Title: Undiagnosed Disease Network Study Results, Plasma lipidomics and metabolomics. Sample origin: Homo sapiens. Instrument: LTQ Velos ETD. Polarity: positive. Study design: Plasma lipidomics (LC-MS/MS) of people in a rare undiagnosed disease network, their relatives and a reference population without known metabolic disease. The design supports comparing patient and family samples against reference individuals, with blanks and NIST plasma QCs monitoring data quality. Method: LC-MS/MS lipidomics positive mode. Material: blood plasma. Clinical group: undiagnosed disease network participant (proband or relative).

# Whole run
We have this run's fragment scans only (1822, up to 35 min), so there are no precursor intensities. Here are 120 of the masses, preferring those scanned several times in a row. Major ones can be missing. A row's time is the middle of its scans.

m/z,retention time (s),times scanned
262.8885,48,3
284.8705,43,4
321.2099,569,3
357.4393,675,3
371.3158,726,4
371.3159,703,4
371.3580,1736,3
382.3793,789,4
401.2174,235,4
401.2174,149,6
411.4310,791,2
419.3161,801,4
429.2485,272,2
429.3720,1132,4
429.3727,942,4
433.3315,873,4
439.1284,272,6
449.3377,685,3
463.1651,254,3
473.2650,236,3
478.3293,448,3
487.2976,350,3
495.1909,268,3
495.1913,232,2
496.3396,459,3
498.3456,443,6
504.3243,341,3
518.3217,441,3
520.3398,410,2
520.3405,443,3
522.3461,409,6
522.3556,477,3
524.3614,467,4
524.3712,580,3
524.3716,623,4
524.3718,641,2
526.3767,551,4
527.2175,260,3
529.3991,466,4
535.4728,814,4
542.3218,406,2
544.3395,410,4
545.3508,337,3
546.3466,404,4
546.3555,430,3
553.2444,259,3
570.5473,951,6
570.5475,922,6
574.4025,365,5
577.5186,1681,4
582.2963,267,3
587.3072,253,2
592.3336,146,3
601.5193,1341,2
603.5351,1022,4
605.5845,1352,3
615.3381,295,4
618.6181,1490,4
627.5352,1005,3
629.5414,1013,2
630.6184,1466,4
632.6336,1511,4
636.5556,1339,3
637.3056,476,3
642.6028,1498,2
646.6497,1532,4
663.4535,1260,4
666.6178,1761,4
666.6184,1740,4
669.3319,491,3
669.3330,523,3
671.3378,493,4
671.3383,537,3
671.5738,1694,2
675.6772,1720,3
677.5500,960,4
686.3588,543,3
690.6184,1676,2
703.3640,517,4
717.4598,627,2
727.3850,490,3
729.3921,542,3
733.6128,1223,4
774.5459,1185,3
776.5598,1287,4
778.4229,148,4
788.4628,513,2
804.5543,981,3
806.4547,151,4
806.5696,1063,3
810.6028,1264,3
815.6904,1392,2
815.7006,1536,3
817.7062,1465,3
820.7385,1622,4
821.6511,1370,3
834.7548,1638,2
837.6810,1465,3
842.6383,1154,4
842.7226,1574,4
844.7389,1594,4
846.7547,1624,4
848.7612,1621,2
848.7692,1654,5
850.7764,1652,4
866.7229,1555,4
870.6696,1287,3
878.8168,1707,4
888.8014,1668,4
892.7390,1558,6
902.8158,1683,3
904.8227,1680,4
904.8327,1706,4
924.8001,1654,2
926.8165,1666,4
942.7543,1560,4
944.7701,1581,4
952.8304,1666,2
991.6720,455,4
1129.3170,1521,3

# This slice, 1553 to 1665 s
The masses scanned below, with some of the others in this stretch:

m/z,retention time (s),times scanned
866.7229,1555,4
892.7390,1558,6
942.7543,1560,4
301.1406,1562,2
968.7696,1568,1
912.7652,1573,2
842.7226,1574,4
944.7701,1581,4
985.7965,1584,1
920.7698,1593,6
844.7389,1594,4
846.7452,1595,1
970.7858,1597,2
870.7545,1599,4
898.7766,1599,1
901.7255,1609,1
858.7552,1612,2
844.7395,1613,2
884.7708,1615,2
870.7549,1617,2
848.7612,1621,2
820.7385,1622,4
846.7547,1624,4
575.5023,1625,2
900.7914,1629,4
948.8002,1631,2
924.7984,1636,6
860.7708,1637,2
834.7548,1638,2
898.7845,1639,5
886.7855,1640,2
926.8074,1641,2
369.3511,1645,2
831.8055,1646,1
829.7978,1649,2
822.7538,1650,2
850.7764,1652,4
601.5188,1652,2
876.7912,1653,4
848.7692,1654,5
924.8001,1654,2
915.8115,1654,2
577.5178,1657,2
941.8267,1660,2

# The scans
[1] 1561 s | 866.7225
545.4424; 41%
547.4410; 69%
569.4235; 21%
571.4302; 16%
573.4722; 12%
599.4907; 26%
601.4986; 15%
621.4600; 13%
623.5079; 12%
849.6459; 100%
Tentative composition C55H96NO6+.

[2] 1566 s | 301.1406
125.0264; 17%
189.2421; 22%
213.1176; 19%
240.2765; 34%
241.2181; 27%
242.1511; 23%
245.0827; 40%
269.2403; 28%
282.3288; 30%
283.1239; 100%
Tentative composition C16H22NaO4+. This scan alone may not settle the call. Much of the strong signal is not assigned to this ion.

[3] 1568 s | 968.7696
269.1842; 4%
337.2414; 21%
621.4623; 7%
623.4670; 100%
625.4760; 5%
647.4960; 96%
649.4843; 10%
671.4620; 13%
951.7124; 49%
The ion is C63H102NO6+. This scan alone may not settle the call.

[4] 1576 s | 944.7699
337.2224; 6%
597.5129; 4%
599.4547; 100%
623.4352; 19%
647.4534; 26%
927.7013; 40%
Tentative composition C61H102NO6+. This scan alone may not settle the call. Confidence 0.89.
Fragment ions:
- 647.4534: C41H61NO5+•
- 599.4547: C37H61NO5+•

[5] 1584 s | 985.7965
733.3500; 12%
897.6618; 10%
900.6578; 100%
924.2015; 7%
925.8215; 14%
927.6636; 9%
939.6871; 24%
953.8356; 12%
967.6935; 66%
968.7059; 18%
Tentative composition C63H105N2O6+. This ion alone may not settle the call.

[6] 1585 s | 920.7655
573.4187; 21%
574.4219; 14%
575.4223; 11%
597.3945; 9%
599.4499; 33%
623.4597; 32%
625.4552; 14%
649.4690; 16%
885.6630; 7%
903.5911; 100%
The ion is C59H102NO6+. This scan alone may not settle the call.

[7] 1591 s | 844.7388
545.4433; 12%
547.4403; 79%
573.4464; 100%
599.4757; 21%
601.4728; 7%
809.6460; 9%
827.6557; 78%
Tentative composition C53H98NO6+.

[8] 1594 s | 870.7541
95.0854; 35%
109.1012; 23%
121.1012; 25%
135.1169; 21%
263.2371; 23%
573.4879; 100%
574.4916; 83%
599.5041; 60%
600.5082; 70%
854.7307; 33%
Lipid: TG 52:5 (C55H96O6, [M+NH4]+).
Fragment ions:
- 599.5041: C39H67O4+
- 573.4879: C37H65O4+
- 263.2371: C18H31O+
- 135.1169: C10H15+
- 121.1012: C9H13+
- 109.1012: C8H13+
- 95.0854: C7H11+

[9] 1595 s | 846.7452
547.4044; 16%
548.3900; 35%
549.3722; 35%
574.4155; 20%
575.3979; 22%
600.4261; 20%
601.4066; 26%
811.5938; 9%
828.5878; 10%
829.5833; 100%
Tentative composition C53H98NO6+. The selected precursor is its M+2 isotope peak.

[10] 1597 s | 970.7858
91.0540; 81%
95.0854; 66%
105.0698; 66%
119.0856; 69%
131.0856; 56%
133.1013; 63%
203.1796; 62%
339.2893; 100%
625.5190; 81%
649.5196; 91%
Level 3: TG 60:11 | C63H100O6 | [M+NH4]+. Sum composition; the individual chains are not resolved.
Fragment ions:
- 649.5196: C43H69O4+
- 625.5190: C41H69O4+
- 339.2893: C21H39O3+
- 203.1796: C15H23+
- 133.1013: C10H13+
- 131.0856: C10H11+
- 119.0856: C9H11+
- 105.0698: C8H9+
- 95.0854: C7H11+
- 91.0540: C7H7+

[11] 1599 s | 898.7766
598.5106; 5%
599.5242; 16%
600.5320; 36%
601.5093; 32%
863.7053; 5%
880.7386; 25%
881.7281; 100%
Tentative composition C57H102NO6+. The selected precursor is its M+2 isotope peak. Confidence 0.81.

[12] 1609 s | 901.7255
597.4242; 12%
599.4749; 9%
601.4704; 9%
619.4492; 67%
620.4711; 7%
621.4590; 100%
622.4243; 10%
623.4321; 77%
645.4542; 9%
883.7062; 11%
Tentative composition C57H98NaO6+. This scan alone may not settle the call.

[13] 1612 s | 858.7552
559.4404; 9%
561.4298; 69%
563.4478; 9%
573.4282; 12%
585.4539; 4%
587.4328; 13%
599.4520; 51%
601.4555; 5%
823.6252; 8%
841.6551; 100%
The ion is C54H100NO6+. This scan alone may not settle the call. Much of the strong signal is not assigned to this ion.

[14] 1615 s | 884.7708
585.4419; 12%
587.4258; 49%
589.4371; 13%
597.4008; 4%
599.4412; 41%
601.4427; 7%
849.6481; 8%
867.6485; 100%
Tentative composition C56H102NO6+. Much of the strong signal is not assigned to this ion.

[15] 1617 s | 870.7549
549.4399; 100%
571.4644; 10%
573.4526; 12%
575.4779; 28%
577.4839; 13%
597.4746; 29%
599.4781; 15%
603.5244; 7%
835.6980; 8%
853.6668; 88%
Tentative composition C55H100NO6+. Confidence 0.80.
Fragment ions:
- 597.4746: C38H63NO4+•
- 577.4839: C36H65O5+
- 573.4526: C36H61O5+
- 549.4399: C33H59NO5+•

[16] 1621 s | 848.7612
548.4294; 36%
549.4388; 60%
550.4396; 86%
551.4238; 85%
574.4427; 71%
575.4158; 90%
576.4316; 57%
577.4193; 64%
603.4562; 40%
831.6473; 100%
Tentative composition C53H100NO6+. The selected precursor is its M+2 isotope peak.

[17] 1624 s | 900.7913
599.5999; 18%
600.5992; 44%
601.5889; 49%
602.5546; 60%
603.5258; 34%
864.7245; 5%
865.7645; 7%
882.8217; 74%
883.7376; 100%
Tentative composition C57H104NO6+. The selected precursor is its M+2 isotope peak.

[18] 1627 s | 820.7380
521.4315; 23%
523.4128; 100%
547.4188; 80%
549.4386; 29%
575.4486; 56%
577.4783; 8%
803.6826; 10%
Tentative composition C51H98NO6+. This scan alone may not settle the call. Much of the strong signal is not assigned to this ion.

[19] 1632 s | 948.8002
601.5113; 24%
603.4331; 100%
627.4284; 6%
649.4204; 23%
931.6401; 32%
Tentative composition C61H106NO6+. This scan alone may not settle the call. Much of the strong signal is not assigned to this ion.

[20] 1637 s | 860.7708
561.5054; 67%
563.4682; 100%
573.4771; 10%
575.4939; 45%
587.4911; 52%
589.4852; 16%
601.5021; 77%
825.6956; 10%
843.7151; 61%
Tentative composition C54H102NO6+.

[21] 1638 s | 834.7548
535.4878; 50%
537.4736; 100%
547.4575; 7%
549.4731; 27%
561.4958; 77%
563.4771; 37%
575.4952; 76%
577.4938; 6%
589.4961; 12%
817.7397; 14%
The ion is C52H100NO6+. Confidence 0.95. Class: Glycerolipids.
Fragment ions:
- 549.4731: C34H63NO4+•

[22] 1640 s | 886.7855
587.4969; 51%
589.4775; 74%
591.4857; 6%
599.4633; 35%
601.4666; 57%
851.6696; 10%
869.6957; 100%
Tentative composition C56H104NO6+. Much of the strong signal is not assigned to this ion.

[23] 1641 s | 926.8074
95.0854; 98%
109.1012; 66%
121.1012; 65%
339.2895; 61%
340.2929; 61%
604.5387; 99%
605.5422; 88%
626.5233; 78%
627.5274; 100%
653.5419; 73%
The ion is C59H106NO6+. The selected precursor is its M+2 isotope peak. Confidence 0.97.

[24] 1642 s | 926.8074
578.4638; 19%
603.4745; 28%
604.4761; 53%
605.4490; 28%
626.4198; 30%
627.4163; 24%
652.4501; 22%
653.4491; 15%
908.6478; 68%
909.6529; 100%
The ion is C59H106NO6+. The selected precursor is its M+2 isotope peak.

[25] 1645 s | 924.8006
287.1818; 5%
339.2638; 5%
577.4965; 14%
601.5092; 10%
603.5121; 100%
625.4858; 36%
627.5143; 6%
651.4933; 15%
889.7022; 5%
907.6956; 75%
Tentative composition C59H106NO6+. Much of the strong signal is not assigned to this ion.

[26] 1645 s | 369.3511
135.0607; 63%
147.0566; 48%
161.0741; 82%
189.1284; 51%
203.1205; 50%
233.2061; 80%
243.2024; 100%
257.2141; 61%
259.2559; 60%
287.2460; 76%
The ion is C27H45+. This scan alone may not settle the call. Much of the strong signal is not assigned to this ion.

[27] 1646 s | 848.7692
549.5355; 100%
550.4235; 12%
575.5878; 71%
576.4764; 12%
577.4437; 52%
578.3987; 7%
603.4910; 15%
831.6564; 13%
Tentative composition C53H102NO6+. This scan alone may not settle the call.

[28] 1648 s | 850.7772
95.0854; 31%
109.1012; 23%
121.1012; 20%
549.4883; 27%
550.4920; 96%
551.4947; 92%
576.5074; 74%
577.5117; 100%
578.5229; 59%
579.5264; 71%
Tentative composition C53H102NO6+. The selected precursor is its M+2 isotope peak.

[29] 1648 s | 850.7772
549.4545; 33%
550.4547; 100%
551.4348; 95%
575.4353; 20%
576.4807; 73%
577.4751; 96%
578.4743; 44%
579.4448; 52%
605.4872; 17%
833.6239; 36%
Tentative composition C53H102NO6+. The selected precursor is its M+2 isotope peak.

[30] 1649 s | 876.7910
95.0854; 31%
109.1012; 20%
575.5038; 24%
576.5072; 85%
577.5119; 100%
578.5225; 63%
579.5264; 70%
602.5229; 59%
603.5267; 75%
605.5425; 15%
Tentative composition C55H104NO6+. The selected precursor is its M+2 isotope peak.

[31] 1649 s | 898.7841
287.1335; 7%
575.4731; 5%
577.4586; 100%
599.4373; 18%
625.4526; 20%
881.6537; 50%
Tentative composition C57H104NO6+. Much of the strong signal is not assigned to this ion.

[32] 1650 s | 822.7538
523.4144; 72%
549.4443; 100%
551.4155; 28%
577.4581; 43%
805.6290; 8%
Tentative composition C51H100NO6+. Much of the strong signal is not assigned to this ion.

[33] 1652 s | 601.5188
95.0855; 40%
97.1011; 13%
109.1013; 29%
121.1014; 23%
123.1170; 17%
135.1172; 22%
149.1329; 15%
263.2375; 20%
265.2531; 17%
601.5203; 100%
Tentative composition C39H69O4+. Confidence 0.85.
Fragment ions:
- 601.5203: C39H69O4+ precursor
- 265.2531: C18H33O+
- 263.2375: C18H31O+
- 149.1329: C11H17+
- 135.1172: C10H15+
- 123.1170: C9H15+
- 121.1014: C9H13+
- 109.1013: C8H13+
- 97.1011: C7H13+
- 95.0855: C7H11+

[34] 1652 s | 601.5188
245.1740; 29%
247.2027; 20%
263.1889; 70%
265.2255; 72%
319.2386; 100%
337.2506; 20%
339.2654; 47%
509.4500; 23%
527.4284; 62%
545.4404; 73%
Tentative composition C39H69O4+. This scan alone may not settle the call. Much of the strong signal is not assigned to this ion.

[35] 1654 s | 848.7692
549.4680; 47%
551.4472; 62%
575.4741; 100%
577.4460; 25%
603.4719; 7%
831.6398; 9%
Tentative composition C53H102NO6+. This scan alone may not settle the call. Much of the strong signal is not assigned to this ion.

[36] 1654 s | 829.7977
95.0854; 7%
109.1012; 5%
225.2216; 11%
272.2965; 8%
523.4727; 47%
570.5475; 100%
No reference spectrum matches. Formula: undetermined. By mass alone: 109.1012 C8H13+, 95.0854 C7H11+.

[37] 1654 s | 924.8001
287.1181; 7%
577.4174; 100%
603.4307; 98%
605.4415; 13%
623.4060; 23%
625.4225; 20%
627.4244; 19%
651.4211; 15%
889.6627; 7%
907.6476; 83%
Tentative composition C59H106NO6+. Much of the strong signal is not assigned to this ion.

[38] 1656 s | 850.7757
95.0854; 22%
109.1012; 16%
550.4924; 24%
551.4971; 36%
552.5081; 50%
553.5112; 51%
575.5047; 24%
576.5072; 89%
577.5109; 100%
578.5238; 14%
The ion is C53H102NO6+. The selected precursor is its M+2 isotope peak.

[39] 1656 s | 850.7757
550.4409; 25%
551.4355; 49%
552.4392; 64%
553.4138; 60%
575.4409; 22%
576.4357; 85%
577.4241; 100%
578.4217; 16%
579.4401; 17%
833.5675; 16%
Tentative composition C53H102NO6+. The selected precursor is its M+2 isotope peak.

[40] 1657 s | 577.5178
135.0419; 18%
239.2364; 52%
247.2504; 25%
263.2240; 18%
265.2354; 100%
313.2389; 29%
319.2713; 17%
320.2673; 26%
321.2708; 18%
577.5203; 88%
The ion is C37H69O4+. This scan alone may not settle the call. Much of the strong signal is not assigned to this ion.

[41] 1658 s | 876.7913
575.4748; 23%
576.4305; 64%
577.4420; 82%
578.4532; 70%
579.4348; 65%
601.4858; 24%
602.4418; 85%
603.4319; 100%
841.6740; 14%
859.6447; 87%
Tentative composition C55H104NO6+. The selected precursor is its M+2 isotope peak.

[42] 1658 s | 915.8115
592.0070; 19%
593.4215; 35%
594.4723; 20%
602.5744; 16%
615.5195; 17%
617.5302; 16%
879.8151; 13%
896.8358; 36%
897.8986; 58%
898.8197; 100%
Tentative composition C57H107N2O6+. This ion alone may not settle the call. Much of the strong signal is not assigned to this ion.

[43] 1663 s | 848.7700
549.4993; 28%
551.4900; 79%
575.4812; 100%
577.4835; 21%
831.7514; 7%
Tentative composition C53H102NO6+. This scan alone may not settle the call.

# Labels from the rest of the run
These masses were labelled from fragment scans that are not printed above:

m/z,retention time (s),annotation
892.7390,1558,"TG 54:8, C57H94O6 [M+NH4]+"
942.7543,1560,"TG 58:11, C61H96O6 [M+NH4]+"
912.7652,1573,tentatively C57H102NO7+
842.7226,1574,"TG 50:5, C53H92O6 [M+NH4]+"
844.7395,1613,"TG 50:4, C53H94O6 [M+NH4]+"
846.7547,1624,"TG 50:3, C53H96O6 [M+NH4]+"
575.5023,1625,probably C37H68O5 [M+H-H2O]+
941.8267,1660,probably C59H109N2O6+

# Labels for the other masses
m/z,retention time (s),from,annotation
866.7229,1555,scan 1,tentatively C55H96NO6+
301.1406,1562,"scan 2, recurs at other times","tentatively C16H22NaO4+ (the spectrum may be mixed) (perhaps background, or a peak's tail)"
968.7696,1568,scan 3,probably C63H102NO6+
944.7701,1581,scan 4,tentatively C61H102NO6+
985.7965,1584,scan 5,tentatively C63H105N2O6+
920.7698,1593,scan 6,probably C59H102NO6+
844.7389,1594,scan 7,tentatively C53H98NO6+
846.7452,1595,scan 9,perhaps an isotope peak of C53H98NO6+
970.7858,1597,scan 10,"TG 60:11, C63H100O6 [M+NH4]+"
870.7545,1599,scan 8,"TG 52:5, C55H96O6 [M+NH4]+"
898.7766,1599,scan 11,perhaps an isotope peak of C57H102NO6+
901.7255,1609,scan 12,tentatively C57H98NaO6+
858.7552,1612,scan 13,probably C54H100NO6+ (the spectrum may be mixed)
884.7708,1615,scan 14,tentatively C56H102NO6+ (the spectrum may be mixed)
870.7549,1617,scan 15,tentatively C55H100NO6+
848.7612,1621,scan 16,perhaps an isotope peak of C53H100NO6+
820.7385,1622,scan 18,tentatively C51H98NO6+ (the spectrum may be mixed)
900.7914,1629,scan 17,perhaps an isotope peak of C57H104NO6+
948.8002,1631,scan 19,tentatively C61H106NO6+ (the spectrum may be mixed)
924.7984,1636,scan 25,tentatively C59H106NO6+ (the spectrum may be mixed)
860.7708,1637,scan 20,tentatively C54H102NO6+
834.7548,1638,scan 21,C52H100NO6+
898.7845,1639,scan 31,tentatively C57H104NO6+ (the spectrum may be mixed)
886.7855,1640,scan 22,tentatively C56H104NO6+ (the spectrum may be mixed)
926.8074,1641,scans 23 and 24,perhaps an isotope peak of C59H106NO6+
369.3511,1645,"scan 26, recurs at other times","probably C27H45+ (the spectrum may be mixed) (perhaps background, or a peak's tail)"
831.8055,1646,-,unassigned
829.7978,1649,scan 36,unassigned
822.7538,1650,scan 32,tentatively C51H100NO6+ (the spectrum may be mixed)
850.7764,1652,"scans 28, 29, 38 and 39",perhaps an isotope peak of C53H102NO6+
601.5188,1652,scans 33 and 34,tentatively C39H69O4+
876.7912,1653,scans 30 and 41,perhaps an isotope peak of C55H104NO6+
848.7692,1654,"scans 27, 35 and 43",tentatively C53H102NO6+
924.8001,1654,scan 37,tentatively C59H106NO6+ (the spectrum may be mixed)
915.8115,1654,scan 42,tentatively C57H107N2O6+ (the spectrum may be mixed)
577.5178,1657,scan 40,probably C37H69O4+ (the spectrum may be mixed)